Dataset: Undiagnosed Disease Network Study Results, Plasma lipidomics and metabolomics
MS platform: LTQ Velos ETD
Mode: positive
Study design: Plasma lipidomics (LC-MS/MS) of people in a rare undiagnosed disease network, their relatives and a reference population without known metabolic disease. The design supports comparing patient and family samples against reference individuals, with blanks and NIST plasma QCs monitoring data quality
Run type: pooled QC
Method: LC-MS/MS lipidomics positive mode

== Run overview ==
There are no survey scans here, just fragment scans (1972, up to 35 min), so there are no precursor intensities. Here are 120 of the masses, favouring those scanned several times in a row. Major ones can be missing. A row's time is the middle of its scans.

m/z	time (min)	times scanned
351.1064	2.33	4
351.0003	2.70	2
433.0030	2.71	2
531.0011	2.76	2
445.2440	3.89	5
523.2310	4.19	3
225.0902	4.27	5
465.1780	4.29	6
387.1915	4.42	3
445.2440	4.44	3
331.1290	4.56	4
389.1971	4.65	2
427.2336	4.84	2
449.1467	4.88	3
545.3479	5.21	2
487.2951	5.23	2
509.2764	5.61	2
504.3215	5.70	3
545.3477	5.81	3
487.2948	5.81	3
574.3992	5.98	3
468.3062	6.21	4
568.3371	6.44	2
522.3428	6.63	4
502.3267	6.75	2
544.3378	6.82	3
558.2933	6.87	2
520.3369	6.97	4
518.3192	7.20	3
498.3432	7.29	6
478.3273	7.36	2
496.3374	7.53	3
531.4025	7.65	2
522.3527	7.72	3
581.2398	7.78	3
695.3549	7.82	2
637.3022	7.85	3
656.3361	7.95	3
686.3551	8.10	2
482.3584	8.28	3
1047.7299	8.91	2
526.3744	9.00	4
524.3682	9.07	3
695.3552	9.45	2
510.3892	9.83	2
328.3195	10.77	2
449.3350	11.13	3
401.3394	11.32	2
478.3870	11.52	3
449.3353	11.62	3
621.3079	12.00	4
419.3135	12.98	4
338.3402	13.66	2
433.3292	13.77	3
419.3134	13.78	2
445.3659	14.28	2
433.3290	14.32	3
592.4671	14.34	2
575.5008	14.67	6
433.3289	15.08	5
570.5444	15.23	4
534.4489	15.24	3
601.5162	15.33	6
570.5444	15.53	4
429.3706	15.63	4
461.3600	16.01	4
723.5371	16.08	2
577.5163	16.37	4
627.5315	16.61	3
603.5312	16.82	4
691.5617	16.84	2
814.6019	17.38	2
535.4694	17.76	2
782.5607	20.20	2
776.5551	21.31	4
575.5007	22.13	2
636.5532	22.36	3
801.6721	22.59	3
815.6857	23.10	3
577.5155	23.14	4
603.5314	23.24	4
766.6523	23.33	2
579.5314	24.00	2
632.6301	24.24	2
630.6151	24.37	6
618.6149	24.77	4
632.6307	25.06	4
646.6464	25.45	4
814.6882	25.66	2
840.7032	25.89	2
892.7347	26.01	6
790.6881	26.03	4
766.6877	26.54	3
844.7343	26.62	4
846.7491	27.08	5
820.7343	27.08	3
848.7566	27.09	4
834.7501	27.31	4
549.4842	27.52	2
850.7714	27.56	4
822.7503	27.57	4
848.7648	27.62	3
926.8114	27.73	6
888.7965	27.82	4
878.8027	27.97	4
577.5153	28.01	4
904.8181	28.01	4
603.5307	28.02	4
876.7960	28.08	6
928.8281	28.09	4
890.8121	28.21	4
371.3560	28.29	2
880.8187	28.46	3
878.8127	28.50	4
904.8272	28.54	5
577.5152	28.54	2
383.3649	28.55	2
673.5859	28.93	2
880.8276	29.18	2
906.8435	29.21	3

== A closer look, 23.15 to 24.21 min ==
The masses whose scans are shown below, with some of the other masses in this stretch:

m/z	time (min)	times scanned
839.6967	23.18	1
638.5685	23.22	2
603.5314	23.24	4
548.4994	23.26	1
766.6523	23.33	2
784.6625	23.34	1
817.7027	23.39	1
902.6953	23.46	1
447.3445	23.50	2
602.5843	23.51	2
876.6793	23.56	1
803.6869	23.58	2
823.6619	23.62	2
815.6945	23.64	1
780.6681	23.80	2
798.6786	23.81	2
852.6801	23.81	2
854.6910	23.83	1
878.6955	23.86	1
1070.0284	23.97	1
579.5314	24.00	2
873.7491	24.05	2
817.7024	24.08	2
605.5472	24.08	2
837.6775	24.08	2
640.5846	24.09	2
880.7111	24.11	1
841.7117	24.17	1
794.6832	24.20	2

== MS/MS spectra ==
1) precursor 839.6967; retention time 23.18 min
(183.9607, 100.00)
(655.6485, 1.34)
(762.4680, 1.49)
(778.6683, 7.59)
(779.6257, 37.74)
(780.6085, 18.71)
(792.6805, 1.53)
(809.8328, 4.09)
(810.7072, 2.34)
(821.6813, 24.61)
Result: Best ion formula, uncertain: C49H96N2O6P+. This scan alone may not settle the call. Much of the strong signal is not assigned to this ion.

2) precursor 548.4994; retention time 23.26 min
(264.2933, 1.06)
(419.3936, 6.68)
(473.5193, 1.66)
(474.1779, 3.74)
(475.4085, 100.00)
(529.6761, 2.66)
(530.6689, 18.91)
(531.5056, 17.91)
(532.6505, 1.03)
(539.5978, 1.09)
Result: Ion formula C35H66NO3+; adduct and structure open. This scan alone may not settle the call. Much of the strong signal is not assigned to this ion.

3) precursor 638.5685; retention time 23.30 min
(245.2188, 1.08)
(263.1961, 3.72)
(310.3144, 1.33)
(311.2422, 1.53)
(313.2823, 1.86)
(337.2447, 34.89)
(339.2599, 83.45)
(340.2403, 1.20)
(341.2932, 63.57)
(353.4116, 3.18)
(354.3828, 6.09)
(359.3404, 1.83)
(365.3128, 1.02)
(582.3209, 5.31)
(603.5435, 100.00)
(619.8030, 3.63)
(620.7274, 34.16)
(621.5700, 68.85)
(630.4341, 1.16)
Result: Best ion formula, uncertain: C39H76NO5+. This scan alone may not settle the call. Much of the strong signal is not assigned to this ion.

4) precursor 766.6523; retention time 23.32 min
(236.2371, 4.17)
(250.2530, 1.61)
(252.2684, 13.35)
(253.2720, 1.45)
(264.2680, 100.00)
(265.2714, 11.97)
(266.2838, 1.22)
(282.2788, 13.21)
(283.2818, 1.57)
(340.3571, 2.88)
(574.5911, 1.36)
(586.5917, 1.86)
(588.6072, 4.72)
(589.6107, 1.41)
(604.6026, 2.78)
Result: C46H88NO7+; most likely C46H89NO8 as [M+H-H2O]+. No structure assigned. Likely class: Sphingolipids.
Peak formulas, by exact mass:
- 588.6072: C40H78NO+
- 282.2788: C18H36NO+
- 264.2680: C18H34N+
- 252.2684: C17H34N+
- 236.2371: C16H30N+

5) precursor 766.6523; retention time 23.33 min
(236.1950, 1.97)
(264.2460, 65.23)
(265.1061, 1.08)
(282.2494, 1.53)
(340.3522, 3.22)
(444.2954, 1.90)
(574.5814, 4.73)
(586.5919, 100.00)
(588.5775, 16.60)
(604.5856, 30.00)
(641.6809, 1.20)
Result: Ion formula C46H88NO7+; adduct and structure open. This scan alone may not settle the call.

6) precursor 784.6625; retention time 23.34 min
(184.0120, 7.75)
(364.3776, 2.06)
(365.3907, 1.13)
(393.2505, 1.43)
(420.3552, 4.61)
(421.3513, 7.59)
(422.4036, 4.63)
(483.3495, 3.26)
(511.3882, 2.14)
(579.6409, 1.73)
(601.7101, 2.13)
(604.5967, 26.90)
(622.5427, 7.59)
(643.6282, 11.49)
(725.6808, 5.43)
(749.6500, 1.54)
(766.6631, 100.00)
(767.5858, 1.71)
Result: Best ion formula, uncertain: C46H90NO8+.

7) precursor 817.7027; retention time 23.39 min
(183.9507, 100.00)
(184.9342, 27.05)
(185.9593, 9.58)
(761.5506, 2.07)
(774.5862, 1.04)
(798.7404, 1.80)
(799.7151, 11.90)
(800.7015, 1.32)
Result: Best ion formula, uncertain: C47H96N2O6P+. The selected precursor is its M+2 isotope peak.

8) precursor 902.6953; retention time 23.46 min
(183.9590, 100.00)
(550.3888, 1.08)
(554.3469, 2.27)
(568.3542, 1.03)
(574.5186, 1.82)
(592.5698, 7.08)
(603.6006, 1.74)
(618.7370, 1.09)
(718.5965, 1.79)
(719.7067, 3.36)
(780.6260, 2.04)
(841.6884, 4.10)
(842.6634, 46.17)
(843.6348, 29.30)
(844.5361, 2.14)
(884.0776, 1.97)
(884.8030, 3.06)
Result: Best ion formula, uncertain: C54H97NO7P+. This scan alone may not settle the call. Much of the strong signal is not assigned to this ion.

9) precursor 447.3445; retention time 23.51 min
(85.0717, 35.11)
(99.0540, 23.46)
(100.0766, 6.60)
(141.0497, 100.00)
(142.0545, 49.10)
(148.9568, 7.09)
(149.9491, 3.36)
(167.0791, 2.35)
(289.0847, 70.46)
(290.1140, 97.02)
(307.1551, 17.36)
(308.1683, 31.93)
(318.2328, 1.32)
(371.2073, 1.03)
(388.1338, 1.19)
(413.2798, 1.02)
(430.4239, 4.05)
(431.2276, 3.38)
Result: Best ion formula, uncertain: C28H47O4+. This scan alone may not settle the call. Much of the strong signal is not assigned to this ion.

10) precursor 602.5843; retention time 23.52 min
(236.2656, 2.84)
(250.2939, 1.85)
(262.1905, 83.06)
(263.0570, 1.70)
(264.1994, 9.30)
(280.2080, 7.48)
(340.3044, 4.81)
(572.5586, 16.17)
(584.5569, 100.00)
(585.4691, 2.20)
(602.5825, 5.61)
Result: Ion formula C40H76NO2+; adduct and structure open. This scan alone may not settle the call.

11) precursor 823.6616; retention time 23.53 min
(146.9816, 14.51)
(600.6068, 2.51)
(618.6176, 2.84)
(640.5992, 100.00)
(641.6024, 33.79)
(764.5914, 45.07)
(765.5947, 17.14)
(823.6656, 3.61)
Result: C46H93N2NaO6P+; most likely C46H93N2O6P as [M+Na]+. No structure assigned. Likely class: Sphingolipids.
Peak formulas, by exact mass:
- 823.6656: C46H93N2NaO6P+ precursor
- 764.5914: C43H84NNaO6P+ loss of C3H9N
- 146.9816: C2H5NaO4P+

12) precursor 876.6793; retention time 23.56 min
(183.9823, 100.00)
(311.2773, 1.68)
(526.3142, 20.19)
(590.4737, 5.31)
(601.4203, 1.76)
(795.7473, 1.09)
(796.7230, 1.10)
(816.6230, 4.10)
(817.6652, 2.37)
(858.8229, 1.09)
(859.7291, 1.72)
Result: Best ion formula, uncertain: C52H95NO7P+. This scan alone may not settle the call. Much of the strong signal is not assigned to this ion.

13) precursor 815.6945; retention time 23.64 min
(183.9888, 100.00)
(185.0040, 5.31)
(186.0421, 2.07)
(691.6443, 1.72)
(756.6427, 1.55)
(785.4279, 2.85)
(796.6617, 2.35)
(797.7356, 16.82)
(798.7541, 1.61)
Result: Best ion formula, uncertain: C47H96N2O6P+. This scan alone may not settle the call.

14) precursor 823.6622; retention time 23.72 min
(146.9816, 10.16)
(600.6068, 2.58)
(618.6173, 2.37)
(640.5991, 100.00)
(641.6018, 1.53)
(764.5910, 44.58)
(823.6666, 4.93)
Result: C46H93N2NaO6P+; most likely C46H93N2O6P as [M+Na]+. No structure assigned. Likely class: Sphingolipids.
Peak formulas, by exact mass:
- 823.6666: C46H93N2NaO6P+ precursor
- 764.5910: C43H84NNaO6P+ loss of C3H9N
- 146.9816: C2H5NaO4P+

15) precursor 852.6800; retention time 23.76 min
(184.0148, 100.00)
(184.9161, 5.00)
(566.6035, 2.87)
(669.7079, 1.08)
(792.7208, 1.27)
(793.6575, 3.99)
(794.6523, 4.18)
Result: Best ion formula, uncertain: C50H95NO7P+.
Peak formulas, by exact mass:
- 184.0148: C7H7NO3P+

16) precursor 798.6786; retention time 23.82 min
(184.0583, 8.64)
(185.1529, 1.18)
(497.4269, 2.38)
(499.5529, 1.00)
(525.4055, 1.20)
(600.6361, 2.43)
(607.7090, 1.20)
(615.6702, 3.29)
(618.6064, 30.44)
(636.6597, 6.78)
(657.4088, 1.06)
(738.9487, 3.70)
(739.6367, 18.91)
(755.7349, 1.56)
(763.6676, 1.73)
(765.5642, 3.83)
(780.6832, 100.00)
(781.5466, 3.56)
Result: Ion formula C47H92NO8+; adduct and structure open. This scan alone may not settle the call.

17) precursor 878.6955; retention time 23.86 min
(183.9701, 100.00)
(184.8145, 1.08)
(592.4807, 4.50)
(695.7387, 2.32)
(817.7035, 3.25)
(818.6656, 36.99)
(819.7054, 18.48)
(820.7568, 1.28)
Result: Best ion formula, uncertain: C52H97NO7P+. This scan alone may not settle the call. Much of the strong signal is not assigned to this ion.

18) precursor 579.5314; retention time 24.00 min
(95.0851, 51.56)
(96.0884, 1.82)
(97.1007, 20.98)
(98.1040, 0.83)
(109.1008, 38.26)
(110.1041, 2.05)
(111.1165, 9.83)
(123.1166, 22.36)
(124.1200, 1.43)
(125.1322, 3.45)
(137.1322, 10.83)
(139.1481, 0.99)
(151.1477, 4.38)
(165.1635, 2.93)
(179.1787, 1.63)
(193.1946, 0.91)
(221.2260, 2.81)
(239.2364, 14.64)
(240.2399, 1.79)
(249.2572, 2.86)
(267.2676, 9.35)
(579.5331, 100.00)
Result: Ion formula C37H71O4+; adduct and structure open.
Peak formulas, by exact mass:
- 579.5331: C37H71O4+ precursor
- 267.2676: C18H35O+
- 249.2572: C18H33+
- 239.2364: C16H31O+
- 221.2260: C16H29+
- 165.1635: C12H21+
- 151.1477: C11H19+
- 137.1322: C10H17+
- 125.1322: C9H17+
- 123.1166: C9H15+
- 111.1165: C8H15+
- 109.1008: C8H13+
- 97.1007: C7H13+
- 95.0851: C7H11+

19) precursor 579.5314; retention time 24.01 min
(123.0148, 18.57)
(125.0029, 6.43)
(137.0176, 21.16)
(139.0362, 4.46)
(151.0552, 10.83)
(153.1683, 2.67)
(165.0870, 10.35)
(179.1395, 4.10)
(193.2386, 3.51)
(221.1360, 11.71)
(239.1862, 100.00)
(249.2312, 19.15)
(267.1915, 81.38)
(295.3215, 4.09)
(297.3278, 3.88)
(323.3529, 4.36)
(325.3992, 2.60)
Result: Ion formula C37H71O4+; adduct and structure open. This scan alone may not settle the call.

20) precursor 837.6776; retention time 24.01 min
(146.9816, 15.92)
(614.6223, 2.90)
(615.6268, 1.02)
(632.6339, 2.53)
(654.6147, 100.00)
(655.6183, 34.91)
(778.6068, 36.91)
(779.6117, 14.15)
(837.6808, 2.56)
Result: C47H95N2NaO6P+; most likely C47H95N2O6P as [M+Na]+. No structure assigned.
Peak formulas, by exact mass:
- 837.6808: C47H95N2NaO6P+ precursor
- 778.6068: C44H86NNaO6P+ loss of C3H9N
- 146.9816: C2H5NaO4P+

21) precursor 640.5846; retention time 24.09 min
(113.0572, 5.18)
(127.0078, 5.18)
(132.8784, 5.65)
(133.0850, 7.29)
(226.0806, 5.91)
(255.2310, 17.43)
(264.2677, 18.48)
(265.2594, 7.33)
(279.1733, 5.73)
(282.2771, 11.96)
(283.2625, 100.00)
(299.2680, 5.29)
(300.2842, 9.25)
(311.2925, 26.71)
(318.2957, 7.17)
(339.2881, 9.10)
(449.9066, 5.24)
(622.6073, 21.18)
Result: Best ion formula, uncertain: C39H78NO5+.
Peak formulas, by exact mass:
- 339.2881: C21H39O3+
- 311.2925: C20H39O2+
- 283.2625: C18H35O2+
- 264.2677: C18H34N+
- 255.2310: C16H31O2+

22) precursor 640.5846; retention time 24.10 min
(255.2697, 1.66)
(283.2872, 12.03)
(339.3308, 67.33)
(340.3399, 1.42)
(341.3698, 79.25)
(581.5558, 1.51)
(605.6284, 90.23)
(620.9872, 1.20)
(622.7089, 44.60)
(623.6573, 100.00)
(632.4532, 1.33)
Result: Ion formula C39H78NO5+; adduct and structure open. This scan alone may not settle the call. Much of the strong signal is not assigned to this ion.

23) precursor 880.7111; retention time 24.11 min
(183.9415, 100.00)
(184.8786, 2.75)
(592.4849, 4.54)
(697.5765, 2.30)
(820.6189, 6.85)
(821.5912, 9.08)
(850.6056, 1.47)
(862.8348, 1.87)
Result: Best ion formula, uncertain: C52H99NO7P+. Much of the strong signal is not assigned to this ion.

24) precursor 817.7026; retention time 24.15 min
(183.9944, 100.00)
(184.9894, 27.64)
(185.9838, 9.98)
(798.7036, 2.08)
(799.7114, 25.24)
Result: Best ion formula, uncertain: C47H96N2O6P+. The selected precursor is its M+2 isotope peak.

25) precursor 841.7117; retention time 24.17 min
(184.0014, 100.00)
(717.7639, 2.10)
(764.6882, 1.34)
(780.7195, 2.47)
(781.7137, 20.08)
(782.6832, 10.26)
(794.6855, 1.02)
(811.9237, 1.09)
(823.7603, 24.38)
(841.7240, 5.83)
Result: Best ion formula, uncertain: C49H98N2O6P+. This scan alone may not settle the call.

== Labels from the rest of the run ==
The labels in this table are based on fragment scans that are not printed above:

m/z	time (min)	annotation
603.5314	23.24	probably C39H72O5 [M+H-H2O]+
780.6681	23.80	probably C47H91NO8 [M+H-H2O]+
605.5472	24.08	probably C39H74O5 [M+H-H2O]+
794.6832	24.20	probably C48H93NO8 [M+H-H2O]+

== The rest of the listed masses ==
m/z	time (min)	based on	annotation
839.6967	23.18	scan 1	tentatively C49H96N2O6P+ (the spectrum may be mixed)
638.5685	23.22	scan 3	tentatively C39H76NO5+ (the spectrum may be mixed)
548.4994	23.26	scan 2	probably C35H66NO3+ (the spectrum may be mixed)
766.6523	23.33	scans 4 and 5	probably C46H89NO8 [M+H-H2O]+
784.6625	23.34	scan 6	tentatively C46H90NO8+
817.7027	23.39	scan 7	perhaps an isotope peak of C47H96N2O6P+
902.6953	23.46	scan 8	tentatively C54H97NO7P+ (the spectrum may be mixed)
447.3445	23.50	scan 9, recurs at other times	tentatively C28H47O4+ (the spectrum may be mixed) (perhaps background, or a peak's tail)
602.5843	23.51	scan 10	probably C40H76NO2+
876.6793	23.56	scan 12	tentatively C52H95NO7P+ (the spectrum may be mixed)
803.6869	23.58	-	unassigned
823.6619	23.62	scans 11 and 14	probably C46H93N2O6P [M+Na]+
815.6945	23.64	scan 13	tentatively C47H96N2O6P+
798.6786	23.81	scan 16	probably C47H92NO8+
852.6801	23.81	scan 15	tentatively C50H95NO7P+
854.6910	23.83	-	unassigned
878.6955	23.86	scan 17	tentatively C52H97NO7P+ (the spectrum may be mixed)
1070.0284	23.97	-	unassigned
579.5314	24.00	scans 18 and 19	C37H71O4+
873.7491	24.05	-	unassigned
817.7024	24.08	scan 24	perhaps an isotope peak of C47H96N2O6P+
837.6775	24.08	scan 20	probably C47H95N2O6P [M+Na]+
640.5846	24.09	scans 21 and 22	tentatively C39H78NO5+
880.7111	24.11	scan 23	tentatively C52H99NO7P+ (the spectrum may be mixed)
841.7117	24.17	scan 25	tentatively C49H98N2O6P+